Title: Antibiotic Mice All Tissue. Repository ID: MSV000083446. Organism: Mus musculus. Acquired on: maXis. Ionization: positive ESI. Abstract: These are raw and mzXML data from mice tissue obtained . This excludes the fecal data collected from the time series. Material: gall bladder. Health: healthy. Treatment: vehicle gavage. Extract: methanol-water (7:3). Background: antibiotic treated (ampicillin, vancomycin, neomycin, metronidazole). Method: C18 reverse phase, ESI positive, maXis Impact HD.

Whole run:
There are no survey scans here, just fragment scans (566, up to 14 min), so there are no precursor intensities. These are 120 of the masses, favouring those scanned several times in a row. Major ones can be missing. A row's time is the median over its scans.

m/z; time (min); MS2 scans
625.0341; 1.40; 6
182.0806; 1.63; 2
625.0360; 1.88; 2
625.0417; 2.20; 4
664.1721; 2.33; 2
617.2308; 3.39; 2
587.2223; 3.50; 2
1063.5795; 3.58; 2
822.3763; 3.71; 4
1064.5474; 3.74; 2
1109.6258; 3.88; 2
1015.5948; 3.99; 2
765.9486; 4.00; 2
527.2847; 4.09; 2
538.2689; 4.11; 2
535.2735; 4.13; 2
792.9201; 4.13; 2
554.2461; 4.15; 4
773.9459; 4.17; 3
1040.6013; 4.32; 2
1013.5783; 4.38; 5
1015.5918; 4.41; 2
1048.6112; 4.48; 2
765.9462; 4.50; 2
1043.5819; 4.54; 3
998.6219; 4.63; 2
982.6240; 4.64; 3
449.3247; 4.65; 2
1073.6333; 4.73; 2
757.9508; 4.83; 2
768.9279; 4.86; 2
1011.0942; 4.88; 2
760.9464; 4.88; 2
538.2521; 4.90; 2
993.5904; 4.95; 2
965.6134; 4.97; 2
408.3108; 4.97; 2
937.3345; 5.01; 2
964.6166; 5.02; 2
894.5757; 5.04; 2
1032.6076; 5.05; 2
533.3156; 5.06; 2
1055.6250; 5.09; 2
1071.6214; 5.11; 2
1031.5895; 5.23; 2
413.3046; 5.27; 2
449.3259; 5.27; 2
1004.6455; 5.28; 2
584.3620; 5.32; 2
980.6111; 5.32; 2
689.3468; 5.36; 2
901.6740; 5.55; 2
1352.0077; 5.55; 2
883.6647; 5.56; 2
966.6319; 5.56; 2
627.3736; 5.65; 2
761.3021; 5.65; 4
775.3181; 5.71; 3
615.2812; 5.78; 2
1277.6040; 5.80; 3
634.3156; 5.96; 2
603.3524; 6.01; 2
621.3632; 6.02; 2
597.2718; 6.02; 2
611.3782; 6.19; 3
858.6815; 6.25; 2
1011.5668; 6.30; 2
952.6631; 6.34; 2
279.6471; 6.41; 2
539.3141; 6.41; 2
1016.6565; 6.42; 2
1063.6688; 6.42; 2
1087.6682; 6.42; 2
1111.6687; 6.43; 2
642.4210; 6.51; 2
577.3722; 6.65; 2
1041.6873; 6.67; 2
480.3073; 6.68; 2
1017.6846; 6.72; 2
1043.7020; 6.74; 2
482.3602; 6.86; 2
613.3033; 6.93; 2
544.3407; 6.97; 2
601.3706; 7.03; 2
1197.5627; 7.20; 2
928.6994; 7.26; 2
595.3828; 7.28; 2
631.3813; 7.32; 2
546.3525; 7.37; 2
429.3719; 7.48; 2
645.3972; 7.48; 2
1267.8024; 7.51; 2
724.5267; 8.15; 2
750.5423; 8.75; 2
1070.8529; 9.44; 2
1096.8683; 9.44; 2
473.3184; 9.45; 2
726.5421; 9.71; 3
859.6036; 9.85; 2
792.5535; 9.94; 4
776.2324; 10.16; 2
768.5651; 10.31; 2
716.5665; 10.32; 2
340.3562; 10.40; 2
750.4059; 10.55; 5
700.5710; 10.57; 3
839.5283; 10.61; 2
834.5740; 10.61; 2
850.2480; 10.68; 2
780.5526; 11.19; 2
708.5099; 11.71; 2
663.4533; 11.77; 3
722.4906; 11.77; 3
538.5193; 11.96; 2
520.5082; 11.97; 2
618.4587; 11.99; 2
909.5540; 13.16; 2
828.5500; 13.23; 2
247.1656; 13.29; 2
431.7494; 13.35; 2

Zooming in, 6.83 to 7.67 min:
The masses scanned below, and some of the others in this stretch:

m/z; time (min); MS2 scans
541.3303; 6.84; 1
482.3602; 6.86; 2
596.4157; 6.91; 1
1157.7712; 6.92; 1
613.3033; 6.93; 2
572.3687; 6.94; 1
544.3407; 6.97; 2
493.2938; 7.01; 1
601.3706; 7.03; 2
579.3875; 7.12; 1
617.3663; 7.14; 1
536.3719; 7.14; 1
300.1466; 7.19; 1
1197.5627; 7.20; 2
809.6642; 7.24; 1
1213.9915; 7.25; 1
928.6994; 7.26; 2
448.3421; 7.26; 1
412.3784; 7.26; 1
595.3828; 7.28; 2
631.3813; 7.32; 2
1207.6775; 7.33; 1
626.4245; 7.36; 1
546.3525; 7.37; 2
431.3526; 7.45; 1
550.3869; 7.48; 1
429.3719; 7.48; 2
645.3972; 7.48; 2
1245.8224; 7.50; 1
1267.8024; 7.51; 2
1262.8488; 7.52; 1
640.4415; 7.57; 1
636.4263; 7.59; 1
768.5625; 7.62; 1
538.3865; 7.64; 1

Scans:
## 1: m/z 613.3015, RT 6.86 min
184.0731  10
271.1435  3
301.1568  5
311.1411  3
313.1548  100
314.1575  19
[M+H]+ of C35H40N4O6; a weak lead is C=CC1=C(C)C(=Cc2[nH]c(Cc3[nH]c(C=C4NC(=O)C(C=C)=C4C)c(C)c3CCC(=O)OC)c(CCC(=O)OC)c2C)NC1=O or something close to it. Confidence 0.50.
Peak assignments: 313.1548 = C18H21N2O3+ | 301.1568 = C22H21O+

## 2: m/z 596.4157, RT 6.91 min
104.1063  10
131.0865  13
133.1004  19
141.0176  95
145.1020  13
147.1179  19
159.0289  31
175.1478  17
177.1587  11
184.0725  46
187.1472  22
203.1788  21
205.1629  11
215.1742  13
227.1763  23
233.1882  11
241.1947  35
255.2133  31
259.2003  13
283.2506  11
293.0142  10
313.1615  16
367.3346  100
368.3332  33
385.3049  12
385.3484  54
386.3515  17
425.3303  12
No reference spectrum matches. No confident formula. Small ions: 133.1004 C10H13+, 104.1063 C5H14NO+.

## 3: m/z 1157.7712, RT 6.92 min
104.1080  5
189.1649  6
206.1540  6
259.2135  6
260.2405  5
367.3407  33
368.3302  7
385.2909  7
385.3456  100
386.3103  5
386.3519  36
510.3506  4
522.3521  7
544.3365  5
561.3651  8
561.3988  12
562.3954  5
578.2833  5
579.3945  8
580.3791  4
Ion formula C66H109O16+; adduct and structure open. This ion alone may not settle the call. Confidence 0.97.
Peak assignments: 385.3456 = C27H45O+

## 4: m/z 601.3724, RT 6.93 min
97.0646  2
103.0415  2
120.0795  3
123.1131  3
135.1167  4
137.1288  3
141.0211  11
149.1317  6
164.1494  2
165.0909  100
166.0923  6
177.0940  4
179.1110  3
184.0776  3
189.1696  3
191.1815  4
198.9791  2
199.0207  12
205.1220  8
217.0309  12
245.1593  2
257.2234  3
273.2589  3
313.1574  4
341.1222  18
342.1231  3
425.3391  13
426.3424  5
Tentative composition C35H53O8+. This scan alone may not settle the call. Confidence 0.76.
Peak assignments: 425.3391 = C29H45O2+ | 341.1222 = C16H21O8+ | 313.1574 = C23H21O+ | 205.1220 = C13H17O2+ | 165.0909 = C10H13O2+ | 149.1317 = C11H17+

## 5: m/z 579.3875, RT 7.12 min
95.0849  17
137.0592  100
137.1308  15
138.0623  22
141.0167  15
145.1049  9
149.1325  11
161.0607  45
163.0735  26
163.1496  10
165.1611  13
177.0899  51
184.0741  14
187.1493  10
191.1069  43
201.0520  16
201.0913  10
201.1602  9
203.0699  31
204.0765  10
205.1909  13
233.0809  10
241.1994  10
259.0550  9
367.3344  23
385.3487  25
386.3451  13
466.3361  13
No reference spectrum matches. No confident formula. Small ions: 149.1325 C11H17+, 95.0849 C7H11+.

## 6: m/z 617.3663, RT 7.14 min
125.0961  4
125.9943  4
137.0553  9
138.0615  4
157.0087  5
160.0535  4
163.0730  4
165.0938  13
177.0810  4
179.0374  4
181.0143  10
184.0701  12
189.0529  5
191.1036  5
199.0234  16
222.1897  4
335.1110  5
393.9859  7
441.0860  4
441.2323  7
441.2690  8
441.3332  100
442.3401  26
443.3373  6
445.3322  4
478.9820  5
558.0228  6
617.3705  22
Tentative composition C33H54NaO9+. Confidence 0.80.
Peak assignments: 617.3705 = C33H54NaO9+ (precursor) | 442.3401 = C27H47NaO3+• | 441.3332 = C27H46NaO3+ | 335.1110 = C17H19O7+ | 199.0234 = C8H7O6+ | 191.1036 = C10H16NaO2+ | 163.0730 = C8H12NaO2+ | 125.0961 = C8H13O+

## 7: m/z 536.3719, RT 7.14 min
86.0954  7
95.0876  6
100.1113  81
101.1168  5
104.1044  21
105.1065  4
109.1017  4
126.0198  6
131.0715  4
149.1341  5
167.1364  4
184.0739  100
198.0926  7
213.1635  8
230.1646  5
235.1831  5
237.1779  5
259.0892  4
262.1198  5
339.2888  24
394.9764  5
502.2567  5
Ion formula C27H55NO7P+; adduct and structure open. This scan alone may not settle the call.

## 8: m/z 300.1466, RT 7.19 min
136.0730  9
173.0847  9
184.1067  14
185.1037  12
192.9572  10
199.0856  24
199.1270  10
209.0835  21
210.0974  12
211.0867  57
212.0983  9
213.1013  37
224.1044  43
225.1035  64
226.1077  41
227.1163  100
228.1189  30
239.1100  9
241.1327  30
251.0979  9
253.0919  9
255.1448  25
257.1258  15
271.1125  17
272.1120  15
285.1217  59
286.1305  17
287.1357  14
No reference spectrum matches. No confident formula. Mass differences fit C3H9NO2 to 209.0835.

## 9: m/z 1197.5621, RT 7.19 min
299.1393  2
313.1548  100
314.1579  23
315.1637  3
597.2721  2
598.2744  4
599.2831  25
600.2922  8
Likely formula C34H38N4O6 ([2M+H]+, ion C68H77N8O12+). This ion alone may not settle the call. Confidence 0.91.
Peak assignments: 313.1548 = C18H21N2O3+

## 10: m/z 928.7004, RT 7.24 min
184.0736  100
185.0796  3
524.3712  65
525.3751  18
Probably PS 46:2, C52H98NO10P, as [M+H]+. Confidence 0.78.
Peak assignments: 524.3712 = C26H55NO7P+ | 184.0736 = C5H15NO4P+

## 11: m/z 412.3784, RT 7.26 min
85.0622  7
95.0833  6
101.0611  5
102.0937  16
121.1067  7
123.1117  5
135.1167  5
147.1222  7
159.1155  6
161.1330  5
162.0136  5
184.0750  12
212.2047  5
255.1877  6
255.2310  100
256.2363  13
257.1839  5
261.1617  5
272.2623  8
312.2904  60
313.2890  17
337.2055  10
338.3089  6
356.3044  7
Ion formula C25H50NO3+; adduct and structure open. Confidence 0.96. Class: Fatty Acyls. This scan alone may not settle the call.
Peak assignments: 313.2890 = C23H37+ | 255.2310 = C16H31O2+ | 159.1155 = C12H15+ | 135.1167 = C10H15+

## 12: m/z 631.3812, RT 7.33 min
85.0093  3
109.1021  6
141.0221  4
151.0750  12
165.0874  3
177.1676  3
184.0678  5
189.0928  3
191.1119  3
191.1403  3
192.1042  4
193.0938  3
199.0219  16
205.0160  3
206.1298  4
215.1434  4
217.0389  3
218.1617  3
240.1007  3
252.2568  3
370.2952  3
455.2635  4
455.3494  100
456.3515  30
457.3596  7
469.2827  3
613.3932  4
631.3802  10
Tentative composition C34H56NaO9+. This ion alone may not settle the call. Confidence 0.60.
Peak assignments: 631.3802 = C34H56NaO9+ (precursor) | 151.0750 = C9H11O2+

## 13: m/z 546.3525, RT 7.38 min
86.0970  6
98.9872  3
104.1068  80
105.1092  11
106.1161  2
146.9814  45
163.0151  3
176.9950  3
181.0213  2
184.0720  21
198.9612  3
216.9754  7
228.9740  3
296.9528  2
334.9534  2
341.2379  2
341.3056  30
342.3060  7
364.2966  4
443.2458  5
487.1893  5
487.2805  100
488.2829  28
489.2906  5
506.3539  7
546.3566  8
C26H54NO7P, [M+Na]+: LPC 18:0 or an isomer (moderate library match).
Peak assignments: 546.3566 = C26H54NNaO7P+ (precursor) | 487.2805 = C23H45NaO7P+ (C3H9N lost) | 341.3056 = C21H41O3+ | 146.9814 = C2H5NaO4P+ | 104.1068 = C5H14NO+

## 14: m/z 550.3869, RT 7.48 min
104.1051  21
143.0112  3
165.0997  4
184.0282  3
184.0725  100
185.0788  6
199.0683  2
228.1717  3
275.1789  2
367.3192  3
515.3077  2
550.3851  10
[M+H]+ of LPC 20:1, C28H56NO7P. Confidence 0.98.
Peak assignments: 550.3851 = C28H57NO7P+ (precursor) | 184.0725 = C5H15NO4P+

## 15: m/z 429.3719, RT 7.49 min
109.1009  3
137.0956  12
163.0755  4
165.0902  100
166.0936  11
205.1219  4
Likely formula C29H48O2 ([M+H]+, ion C29H49O2+). Confidence 0.85.
Possible structures for C29H48O2 [M+H]+ (probability): Cc1c(C)c2c(c(C)c1O)CCC(C)(C=CCC(C)CCCC(C)CCCC(C)C)O2 (0.19) | Cc1c(C)c2c(c(C)c1O)CCC(C)(CCCC(C)CCCC(C)CCC1CC1C)O2 (0.05) | C=C(C)C(CCC(C)CCCC(C)C)CCC1(C)CCc2c(C)c(O)c(C)c(C)c2O1 (0.04) | CCCCCCCCCCCCCC=CCC1(C)CCc2c(C)c(O)c(C)c(C)c2O1 (0.03) | other (0.69)
Peak assignments: 165.0902 = C10H13O2+ | 163.0755 = C10H11O2+ | 137.0956 = C9H13O+

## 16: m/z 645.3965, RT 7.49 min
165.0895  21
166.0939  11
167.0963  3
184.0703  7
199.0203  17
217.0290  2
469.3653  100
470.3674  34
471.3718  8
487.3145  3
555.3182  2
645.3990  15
Tentative composition C35H58NaO9+. This scan alone may not settle the call. Confidence 0.78.
Peak assignments: 645.3990 = C35H58NaO9+ (precursor) | 199.0203 = C6H8NaO6+ | 165.0895 = C10H13O2+

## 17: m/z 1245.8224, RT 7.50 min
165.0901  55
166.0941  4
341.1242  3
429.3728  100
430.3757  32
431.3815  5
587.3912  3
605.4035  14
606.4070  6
Tentative composition C70H117O18+. Confidence 0.77.
Peak assignments: 429.3728 = C29H49O2+ | 165.0901 = C10H13O2+

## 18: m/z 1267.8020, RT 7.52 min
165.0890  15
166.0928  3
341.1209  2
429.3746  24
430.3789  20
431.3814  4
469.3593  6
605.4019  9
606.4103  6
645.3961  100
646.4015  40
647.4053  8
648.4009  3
Tentative composition C70H116NaO18+. Much of the strong signal is not assigned to this ion.

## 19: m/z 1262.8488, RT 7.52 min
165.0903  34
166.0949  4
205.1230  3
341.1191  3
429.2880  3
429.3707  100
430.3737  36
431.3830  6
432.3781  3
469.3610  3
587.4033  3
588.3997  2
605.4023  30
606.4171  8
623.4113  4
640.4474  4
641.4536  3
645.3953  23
Tentative composition C70H120NO18+. This ion alone may not settle the call. Confidence 0.74.
Peak assignments: 429.3707 = C29H49O2+ | 165.0903 = C10H13O2+

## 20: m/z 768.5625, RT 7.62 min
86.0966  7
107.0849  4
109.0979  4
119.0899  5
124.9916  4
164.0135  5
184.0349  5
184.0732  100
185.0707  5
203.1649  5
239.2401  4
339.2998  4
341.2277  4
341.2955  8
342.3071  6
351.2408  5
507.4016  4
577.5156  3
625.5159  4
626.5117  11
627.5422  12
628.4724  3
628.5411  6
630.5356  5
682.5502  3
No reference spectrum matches. No confident formula. Mass differences fit C2H8NO4P to 627.5422. Small ions: 86.0966 C5H12N+.

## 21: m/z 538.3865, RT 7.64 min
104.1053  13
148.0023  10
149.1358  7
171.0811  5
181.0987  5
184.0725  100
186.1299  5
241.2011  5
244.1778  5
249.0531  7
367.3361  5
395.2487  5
[M+H]+ of LPC 19:0, C27H56NO7P (rule-based lipid annotation).
Peak assignments: 184.0725 = C5H15NO4P+ | 181.0987 = C7H18O3P+

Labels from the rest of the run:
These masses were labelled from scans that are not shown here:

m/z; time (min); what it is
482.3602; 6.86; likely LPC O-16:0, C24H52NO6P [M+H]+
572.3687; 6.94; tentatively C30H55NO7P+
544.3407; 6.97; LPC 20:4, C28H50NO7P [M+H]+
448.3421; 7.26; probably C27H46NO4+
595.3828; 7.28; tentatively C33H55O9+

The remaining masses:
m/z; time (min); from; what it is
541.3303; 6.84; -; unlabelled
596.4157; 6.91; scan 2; unlabelled
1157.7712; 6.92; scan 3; probably C66H109O16+
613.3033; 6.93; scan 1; tentatively C=CC1=C(C)C(=Cc2[nH]c(Cc3[nH]c(C=C4NC(=O)C(C=C)=C4C)c(C)c3CCC(=O)OC)c(CCC(=O)OC)c2C)NC1=O or an isomer, C35H40N4O6 [M+H]+
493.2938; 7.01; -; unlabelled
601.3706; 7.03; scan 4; tentatively C35H53O8+
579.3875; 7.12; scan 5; unlabelled
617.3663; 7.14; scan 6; tentatively C33H54NaO9+
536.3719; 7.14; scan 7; probably C27H55NO7P+
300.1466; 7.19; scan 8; unlabelled
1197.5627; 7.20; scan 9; probably C34H38N4O6 [2M+H]+
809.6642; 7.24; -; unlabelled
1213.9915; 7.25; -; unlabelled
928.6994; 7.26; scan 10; likely PS 46:2, C52H98NO10P [M+H]+
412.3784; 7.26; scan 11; probably C25H50NO3+
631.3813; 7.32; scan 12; tentatively C34H56NaO9+
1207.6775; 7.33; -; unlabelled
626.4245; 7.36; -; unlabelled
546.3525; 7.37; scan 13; tentatively LPC 18:0 or an isomer, C26H54NO7P [M+Na]+
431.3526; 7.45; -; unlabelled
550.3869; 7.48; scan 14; LPC 20:1, C28H56NO7P [M+H]+
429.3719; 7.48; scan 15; probably C29H48O2 [M+H]+
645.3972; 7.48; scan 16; tentatively C35H58NaO9+
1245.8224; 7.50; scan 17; tentatively C70H117O18+
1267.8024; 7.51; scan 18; tentatively C70H116NaO18+ (the spectrum may be mixed)
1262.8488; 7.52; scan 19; tentatively C70H120NO18+
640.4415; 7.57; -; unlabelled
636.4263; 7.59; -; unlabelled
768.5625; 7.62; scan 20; unlabelled
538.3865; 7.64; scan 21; LPC 19:0, C27H56NO7P [M+H]+